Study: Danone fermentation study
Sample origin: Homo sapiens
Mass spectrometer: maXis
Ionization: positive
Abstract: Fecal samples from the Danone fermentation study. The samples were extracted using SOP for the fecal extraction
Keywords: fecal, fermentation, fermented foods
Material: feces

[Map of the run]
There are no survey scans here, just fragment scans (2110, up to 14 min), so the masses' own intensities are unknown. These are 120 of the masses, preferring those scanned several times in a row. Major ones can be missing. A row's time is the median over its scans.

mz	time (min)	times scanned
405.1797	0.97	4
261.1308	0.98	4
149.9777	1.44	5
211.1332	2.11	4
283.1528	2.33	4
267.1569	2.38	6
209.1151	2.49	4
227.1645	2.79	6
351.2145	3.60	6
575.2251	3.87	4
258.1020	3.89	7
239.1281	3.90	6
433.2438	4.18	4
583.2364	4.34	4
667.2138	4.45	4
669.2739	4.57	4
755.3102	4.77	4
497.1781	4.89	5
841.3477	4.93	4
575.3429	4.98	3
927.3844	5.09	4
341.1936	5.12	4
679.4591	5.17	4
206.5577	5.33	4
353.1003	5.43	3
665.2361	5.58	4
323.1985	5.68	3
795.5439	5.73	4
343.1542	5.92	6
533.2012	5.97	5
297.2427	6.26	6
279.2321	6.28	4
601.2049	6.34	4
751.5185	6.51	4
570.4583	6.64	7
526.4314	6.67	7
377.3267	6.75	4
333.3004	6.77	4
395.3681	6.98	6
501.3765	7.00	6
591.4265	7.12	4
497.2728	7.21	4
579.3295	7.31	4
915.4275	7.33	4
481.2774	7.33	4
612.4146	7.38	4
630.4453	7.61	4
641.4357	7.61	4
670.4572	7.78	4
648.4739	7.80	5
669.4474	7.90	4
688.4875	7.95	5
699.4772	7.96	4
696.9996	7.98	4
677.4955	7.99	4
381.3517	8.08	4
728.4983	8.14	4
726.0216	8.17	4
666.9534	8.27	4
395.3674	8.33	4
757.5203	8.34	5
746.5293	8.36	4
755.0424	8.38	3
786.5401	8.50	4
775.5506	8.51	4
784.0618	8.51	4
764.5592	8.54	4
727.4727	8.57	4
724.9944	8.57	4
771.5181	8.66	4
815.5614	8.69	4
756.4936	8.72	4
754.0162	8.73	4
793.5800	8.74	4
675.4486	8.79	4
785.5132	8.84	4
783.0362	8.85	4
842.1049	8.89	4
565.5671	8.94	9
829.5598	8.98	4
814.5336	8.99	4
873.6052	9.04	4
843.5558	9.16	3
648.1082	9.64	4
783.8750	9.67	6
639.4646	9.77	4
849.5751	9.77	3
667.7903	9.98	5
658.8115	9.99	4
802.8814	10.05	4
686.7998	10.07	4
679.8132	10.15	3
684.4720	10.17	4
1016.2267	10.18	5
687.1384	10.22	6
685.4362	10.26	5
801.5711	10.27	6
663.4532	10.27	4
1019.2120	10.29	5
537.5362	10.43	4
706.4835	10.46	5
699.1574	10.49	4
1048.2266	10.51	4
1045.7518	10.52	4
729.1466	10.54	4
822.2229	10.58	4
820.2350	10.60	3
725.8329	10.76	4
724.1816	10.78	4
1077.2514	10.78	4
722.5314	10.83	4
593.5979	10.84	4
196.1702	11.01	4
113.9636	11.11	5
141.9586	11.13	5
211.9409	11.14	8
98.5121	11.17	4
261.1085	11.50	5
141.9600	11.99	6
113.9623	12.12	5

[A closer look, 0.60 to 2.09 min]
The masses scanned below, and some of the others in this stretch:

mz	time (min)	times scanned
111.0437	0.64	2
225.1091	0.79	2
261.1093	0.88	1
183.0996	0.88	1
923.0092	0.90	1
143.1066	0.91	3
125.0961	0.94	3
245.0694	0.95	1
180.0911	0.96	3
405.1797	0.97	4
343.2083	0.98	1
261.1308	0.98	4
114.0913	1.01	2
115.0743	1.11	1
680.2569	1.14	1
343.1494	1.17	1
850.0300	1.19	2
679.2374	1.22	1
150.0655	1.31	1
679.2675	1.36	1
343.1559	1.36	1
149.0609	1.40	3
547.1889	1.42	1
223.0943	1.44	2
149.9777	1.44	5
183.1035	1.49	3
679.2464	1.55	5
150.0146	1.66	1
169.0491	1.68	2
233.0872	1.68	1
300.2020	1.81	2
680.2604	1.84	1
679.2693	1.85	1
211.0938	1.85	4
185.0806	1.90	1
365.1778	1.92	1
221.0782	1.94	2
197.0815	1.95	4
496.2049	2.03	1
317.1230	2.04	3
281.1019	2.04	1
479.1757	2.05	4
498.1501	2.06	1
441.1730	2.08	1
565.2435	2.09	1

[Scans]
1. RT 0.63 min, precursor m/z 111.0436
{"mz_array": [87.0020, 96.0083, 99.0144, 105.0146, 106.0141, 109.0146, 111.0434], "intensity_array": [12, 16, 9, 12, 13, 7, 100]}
Best ion formula, uncertain: C6H7O2+. This scan alone may not settle the call.

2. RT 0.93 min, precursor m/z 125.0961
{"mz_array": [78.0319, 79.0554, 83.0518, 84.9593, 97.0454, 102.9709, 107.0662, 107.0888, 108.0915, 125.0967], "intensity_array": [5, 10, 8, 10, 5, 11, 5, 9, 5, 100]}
Best ion formula, uncertain: C8H13O+.

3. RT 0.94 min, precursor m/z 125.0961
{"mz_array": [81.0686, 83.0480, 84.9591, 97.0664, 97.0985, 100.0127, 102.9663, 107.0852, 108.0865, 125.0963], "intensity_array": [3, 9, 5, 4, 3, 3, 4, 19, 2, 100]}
Ion formula C8H13O+; adduct and structure open. This scan alone may not settle the call.

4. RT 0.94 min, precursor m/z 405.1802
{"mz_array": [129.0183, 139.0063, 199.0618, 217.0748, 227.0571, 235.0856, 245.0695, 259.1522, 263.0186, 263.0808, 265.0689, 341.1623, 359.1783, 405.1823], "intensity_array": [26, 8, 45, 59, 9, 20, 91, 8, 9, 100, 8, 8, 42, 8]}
Best ion formula, uncertain: C24H25N2O4+. This scan alone may not settle the call. (p = 0.75).
Annotated peaks: 405.1823 = C24H25N2O4+ precursor; 263.0808 = C16H11N2O2+; 245.0695 = C16H9N2O+; 235.0856 = C15H11N2O+; 217.0748 = C15H9N2+; 199.0618 = C12H9NO2+•; 129.0183 = C5H5O4+

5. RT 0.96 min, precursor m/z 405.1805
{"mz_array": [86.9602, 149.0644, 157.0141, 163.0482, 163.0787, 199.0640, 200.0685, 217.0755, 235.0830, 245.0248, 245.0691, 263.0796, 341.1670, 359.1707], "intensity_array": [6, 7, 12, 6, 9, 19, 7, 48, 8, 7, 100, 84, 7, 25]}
Best ion formula, uncertain: C24H25N2O4+. This scan alone may not settle the call. (p = 0.82).
Annotated peaks: 245.0691 = C13H11NO4+•; 217.0755 = C15H9N2+

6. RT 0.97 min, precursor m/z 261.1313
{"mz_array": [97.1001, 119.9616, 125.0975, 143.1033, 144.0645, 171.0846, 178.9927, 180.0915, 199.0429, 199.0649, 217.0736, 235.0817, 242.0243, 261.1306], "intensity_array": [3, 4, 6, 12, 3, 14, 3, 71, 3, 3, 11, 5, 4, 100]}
Best ion formula, uncertain: C10H22NaO6+. This ion alone may not settle the call.

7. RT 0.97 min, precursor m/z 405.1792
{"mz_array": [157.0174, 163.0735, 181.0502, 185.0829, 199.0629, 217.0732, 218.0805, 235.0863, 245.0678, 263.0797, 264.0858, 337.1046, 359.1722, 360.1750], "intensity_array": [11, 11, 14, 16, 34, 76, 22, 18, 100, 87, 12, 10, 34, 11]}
Best ion formula, uncertain: C24H25N2O4+. This scan alone may not settle the call. (p = 0.74).
Annotated peaks: 263.0797 = C16H11N2O2+; 245.0678 = C13H11NO4+•; 235.0863 = C15H11N2O+; 218.0805 = C12H12NO3+; 217.0732 = C12H11NO3+•; 199.0629 = C12H9NO2+•; 185.0829 = C12H11NO+•; 181.0502 = C9H9O4+

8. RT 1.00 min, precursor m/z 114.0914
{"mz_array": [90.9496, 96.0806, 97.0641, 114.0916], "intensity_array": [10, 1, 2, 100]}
Likely formula C6H11NO ([M+H]+, ion C6H12NO+).

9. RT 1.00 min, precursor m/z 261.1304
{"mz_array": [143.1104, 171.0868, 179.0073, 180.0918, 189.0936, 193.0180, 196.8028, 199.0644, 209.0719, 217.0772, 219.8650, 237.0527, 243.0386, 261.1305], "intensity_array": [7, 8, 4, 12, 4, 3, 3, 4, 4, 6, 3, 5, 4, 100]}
Best ion formula, uncertain: C10H22NaO6+. This ion alone may not settle the call.

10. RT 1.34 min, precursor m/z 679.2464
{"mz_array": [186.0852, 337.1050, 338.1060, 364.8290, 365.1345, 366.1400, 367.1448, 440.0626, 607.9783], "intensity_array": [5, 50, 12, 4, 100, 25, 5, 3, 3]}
Likely formula C35H34N8O5S ([M+H]+, ion C35H35N8O5S+). This scan alone may not settle the call. (p = 0.70).
Possible structures for C35H34N8O5S [M+H]+ (probability): 0.19 [C-]#[N+]C(=Cc1cc2c(s1)-c1ccc(N(C)CCOC(=O)NCc3ccc(COc4nc(N)nc5nc[nH]c45)cc3)cc1C2(C)C)C(=O)OC; 0.07 COC(=O)C(C#N)=Cc1cc2c(s1)-c1ccc(N(C)CCOC(=O)NCc3ccc(COc4nc(N)nc5nc[nH]c45)cc3)cc1C2(C)C; 0.74 other

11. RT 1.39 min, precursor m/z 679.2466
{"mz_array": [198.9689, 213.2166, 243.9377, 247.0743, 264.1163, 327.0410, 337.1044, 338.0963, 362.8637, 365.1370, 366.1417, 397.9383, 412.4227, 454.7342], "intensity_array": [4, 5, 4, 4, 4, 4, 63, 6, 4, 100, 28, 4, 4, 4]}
Likely formula C35H34N8O5S ([M+H]+, ion C35H35N8O5S+). This scan alone may not settle the call. (p = 0.75).
Annotated peaks: 264.1163 = C13H18N3OS+
Possible structures for C35H34N8O5S [M+H]+ (probability): 0.22 [C-]#[N+]C(=Cc1cc2c(s1)-c1ccc(N(C)CCOC(=O)NCc3ccc(COc4nc(N)nc5nc[nH]c45)cc3)cc1C2(C)C)C(=O)OC; 0.08 COC(=O)C(C#N)=Cc1cc2c(s1)-c1ccc(N(C)CCOC(=O)NCc3ccc(COc4nc(N)nc5nc[nH]c45)cc3)cc1C2(C)C; 0.70 other

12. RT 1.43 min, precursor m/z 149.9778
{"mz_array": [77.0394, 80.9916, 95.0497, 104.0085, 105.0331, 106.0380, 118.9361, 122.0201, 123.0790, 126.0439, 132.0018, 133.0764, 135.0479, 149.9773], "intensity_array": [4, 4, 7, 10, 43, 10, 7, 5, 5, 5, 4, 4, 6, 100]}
Losses from the precursor: CH5N to 118.9361.

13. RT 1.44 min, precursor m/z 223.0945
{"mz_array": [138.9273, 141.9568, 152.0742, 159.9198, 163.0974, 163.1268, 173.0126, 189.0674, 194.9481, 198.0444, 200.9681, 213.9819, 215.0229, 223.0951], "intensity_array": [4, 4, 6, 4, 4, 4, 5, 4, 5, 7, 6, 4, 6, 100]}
Best ion formula, uncertain: C10H16NaO4+. This scan alone may not settle the call.

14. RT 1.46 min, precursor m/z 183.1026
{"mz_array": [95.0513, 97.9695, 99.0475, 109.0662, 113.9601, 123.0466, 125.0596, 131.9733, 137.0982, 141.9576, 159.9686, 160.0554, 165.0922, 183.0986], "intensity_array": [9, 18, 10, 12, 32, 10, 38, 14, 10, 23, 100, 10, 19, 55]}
Losses from the precursor: H2O to 165.0922, CH2O2 to 137.0982. Small ions: 125.0596 C7H9O2+.

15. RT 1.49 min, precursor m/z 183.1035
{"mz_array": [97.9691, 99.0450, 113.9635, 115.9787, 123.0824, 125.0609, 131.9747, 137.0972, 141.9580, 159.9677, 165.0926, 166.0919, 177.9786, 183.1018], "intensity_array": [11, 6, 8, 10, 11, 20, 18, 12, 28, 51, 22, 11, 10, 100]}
Reads as inorganic or metal-containing ion. This scan alone may not settle the call. (p = 0.78)

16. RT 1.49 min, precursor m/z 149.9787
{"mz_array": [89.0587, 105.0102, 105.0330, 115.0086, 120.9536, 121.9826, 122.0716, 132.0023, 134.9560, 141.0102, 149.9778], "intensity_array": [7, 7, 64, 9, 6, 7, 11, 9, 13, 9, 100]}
Losses from the precursor: CO to 121.9826.

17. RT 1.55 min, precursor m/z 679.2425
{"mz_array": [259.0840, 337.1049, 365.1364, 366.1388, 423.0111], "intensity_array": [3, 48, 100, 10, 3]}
Best ion formula, uncertain: C35H35N8O5S+. This scan alone may not settle the call. (p = 0.67).
Possible structures for C35H34N8O5S [M+H]+ (probability): 0.19 [C-]#[N+]C(=Cc1cc2c(s1)-c1ccc(N(C)CCOC(=O)NCc3ccc(COc4nc(N)nc5nc[nH]c45)cc3)cc1C2(C)C)C(=O)OC; 0.07 COC(=O)C(C#N)=Cc1cc2c(s1)-c1ccc(N(C)CCOC(=O)NCc3ccc(COc4nc(N)nc5nc[nH]c45)cc3)cc1C2(C)C; 0.74 other

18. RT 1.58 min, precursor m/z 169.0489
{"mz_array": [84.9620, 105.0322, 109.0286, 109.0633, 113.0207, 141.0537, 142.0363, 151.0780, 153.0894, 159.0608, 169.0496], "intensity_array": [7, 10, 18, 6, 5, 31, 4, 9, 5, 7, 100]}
Best ion formula, uncertain: C8H9O4+.

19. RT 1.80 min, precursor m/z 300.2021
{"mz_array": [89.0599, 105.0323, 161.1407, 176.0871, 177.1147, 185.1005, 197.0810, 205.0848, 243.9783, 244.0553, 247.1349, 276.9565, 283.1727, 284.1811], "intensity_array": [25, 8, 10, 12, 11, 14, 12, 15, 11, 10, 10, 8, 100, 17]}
Best ion formula, uncertain: C12H30NO7+. This scan alone may not settle the call.

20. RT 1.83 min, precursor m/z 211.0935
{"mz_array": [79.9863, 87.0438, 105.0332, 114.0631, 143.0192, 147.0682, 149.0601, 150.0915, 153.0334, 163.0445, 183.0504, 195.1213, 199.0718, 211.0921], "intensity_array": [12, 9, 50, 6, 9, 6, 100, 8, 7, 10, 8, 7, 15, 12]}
Best ion formula, uncertain: C9H16NaO4+. This scan alone may not settle the call.

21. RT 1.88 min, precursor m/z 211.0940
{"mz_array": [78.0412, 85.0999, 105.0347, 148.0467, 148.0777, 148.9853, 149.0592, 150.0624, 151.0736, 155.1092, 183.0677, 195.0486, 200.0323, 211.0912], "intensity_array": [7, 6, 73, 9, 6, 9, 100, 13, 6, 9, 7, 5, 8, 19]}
Best ion formula, uncertain: C9H16NaO4+. This scan alone may not settle the call.

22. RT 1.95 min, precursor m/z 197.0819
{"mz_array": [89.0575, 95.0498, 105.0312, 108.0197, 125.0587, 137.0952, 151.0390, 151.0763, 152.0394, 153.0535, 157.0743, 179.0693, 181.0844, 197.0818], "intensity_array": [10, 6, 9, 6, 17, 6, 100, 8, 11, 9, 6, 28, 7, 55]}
[M+H]+ of C10H12O4; best candidate, uncertain: beta-Hydroxypropiovanillone, COc1cc(C(=O)CCO)ccc1O. (p = 0.55). Likely class: Organooxygen compounds.
Annotated peaks: 197.0818 = C10H13O4+ precursor; 179.0693 = C10H11O3+; 153.0535 = C8H9O3+; 151.0390 = C8H7O3+; 125.0587 = C7H9O2+; 95.0498 = C6H7O+
Possible structures for C10H12O4 [M+H]+ (probability): 0.55 beta-Hydroxypropiovanillone, COc1cc(C(=O)CCO)ccc1O; 0.03 3-hydroxy-1-(3-hydroxy-4-methoxyphenyl)propan-1-one, COc1ccc(C(=O)CCO)cc1O; 0.42 other

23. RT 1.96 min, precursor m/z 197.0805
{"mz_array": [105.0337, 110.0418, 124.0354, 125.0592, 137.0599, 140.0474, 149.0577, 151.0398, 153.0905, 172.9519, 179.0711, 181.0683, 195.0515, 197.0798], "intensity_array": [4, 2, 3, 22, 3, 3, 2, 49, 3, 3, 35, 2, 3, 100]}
Likely formula C10H12O4 ([M+H]+, ion C10H13O4+). This scan alone may not settle the call. (p = 0.90).
Annotated peaks: 197.0798 = C10H13O4+ precursor; 179.0711 = C10H11O3+; 153.0905 = C9H13O2+; 151.0398 = C8H7O3+; 137.0599 = C8H9O2+; 125.0592 = C7H9O2+; 105.0337 = C7H5O+
Possible structures for C10H12O4 [M+H]+ (probability): 0.31 beta-Hydroxypropiovanillone, COc1cc(C(=O)CCO)ccc1O; 0.07 Ethyl vanillate, CCOC(=O)c1ccc(O)c(OC)c1; 0.03 2,4'-dihydroxy-3'-methoxypropiophenone, COc1cc(C(=O)C(C)O)ccc1O; 0.59 other

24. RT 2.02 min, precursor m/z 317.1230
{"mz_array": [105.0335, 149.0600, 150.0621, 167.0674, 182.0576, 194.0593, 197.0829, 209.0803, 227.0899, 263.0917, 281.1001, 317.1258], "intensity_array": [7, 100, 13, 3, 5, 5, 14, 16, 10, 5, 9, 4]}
Best ion formula, uncertain: C14H21O8+. May be an in-source fragment. (p = 0.84).
Annotated peaks: 317.1258 = C14H21O8+ precursor; 281.1001 = C14H17O6+; 263.0917 = C14H15O5+; 227.0899 = C11H15O5+; 209.0803 = C11H13O4+; 149.0600 = C9H9O2+; 105.0335 = C7H5O+

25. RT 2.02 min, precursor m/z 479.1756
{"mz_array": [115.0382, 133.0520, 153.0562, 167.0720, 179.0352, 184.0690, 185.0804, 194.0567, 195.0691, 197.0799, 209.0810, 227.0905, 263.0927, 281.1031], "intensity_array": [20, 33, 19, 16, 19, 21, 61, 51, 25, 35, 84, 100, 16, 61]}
[M+H]+ of C20H30O13; probably Kelampayoside A, COc1cc(OC2OC(COC3OCC(O)(CO)C3O)C(O)C(O)C2O)cc(OC)c1OC or a near isomer. (p = 0.86). Likely class: Organooxygen compounds.
Annotated peaks: 281.1031 = C14H17O6+; 227.0905 = C11H15O5+; 209.0810 = C11H13O4+; 197.0799 = C10H13O4+; 194.0567 = C10H10O4+•; 185.0804 = C9H13O4+; 115.0382 = C5H7O3+
Possible structures for C20H30O13 [M+H]+ (probability): 0.23 Kelampayoside A, COc1cc(OC2OC(COC3OCC(O)(CO)C3O)C(O)C(O)C2O)cc(OC)c1OC; 0.03 COc1cc(OC2OC(COC3OCC(O)C(O)C3O)C(O)C(O)C2O)cc(OC)c1OC; 0.74 other

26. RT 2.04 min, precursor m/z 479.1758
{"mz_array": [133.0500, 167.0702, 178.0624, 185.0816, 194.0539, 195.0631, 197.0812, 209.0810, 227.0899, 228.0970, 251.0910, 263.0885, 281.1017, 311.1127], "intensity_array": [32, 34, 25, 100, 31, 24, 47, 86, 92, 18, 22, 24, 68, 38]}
Tentative: Kelampayoside A (C20H30O13, [M+H]+), COc1cc(OC2OC(COC3OCC(O)(CO)C3O)C(O)C(O)C2O)cc(OC)c1OC, or a close isomer. The isomer 2-[(3,4,5-trihydroxyoxan-2-yl)oxymethyl]-6-(3,4,5-trimethoxyphenoxy)oxane-3,4,5-triol (COc1cc(OC2OC(COC3OCC(O)C(O)C3O)C(O)C(O)C2O)cc(OC)c1OC) fits about as well. Compound class: Organic oxygen compounds / Organooxygen compounds.
Annotated peaks: 311.1127 = C15H19O7+; 281.1017 = C14H17O6+; 251.0910 = C13H15O5+; 227.0899 = C11H15O5+; 209.0810 = C11H13O4+; 197.0812 = C10H13O4+; 185.0816 = C9H13O4+; 178.0624 = C10H10O3+•; 167.0702 = C9H11O3+; 133.0500 = C5H9O4+

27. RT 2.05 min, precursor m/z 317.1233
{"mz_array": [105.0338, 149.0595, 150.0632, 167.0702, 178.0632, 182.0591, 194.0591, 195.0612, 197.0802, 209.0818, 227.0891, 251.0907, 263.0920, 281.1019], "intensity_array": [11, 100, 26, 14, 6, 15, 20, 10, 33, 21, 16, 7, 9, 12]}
Ion formula C14H21O8+; adduct and structure open. May be an in-source fragment. (p = 0.98).
Annotated peaks: 281.1019 = C14H17O6+; 263.0920 = C14H15O5+; 251.0907 = C13H15O5+; 197.0802 = C10H13O4+; 167.0702 = C9H11O3+; 149.0595 = C9H9O2+; 105.0338 = C7H5O+

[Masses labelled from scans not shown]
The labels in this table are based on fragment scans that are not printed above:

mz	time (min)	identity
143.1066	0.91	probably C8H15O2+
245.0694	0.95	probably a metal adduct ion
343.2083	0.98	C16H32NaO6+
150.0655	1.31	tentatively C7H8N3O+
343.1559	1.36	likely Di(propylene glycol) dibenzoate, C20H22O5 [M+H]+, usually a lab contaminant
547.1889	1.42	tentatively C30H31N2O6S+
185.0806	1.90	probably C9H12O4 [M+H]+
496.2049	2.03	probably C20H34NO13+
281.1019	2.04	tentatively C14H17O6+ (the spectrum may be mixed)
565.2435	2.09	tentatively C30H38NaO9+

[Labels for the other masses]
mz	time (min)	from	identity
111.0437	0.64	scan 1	tentatively C6H7O2+
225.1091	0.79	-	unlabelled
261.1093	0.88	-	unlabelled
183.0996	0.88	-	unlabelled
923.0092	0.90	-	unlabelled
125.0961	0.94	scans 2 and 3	tentatively C8H13O+
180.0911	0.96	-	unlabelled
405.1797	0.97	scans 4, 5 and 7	tentatively C24H25N2O4+
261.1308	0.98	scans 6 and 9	tentatively C10H22NaO6+
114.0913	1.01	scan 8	probably C6H11NO [M+H]+
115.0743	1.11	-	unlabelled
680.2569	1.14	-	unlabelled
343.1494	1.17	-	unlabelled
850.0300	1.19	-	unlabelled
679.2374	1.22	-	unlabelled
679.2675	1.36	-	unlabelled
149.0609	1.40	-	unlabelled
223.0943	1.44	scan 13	tentatively C10H16NaO4+
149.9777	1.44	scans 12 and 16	unlabelled
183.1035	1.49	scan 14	unlabelled
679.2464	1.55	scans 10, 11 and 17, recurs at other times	probably C35H34N8O5S [M+H]+ (perhaps background, or a peak's tail)
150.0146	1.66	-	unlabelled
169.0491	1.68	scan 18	tentatively C8H9O4+
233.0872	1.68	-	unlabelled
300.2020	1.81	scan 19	tentatively C12H30NO7+
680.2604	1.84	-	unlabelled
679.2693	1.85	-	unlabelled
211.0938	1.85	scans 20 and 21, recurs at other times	tentatively C9H16NaO4+ (perhaps background, or a peak's tail)
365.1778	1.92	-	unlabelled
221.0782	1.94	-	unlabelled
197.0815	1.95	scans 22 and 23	tentatively beta-Hydroxypropiovanillone, C10H12O4 [M+H]+
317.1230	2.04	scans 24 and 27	tentatively C14H21O8+
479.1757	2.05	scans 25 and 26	likely Kelampayoside A or an isomer, C20H30O13 [M+H]+
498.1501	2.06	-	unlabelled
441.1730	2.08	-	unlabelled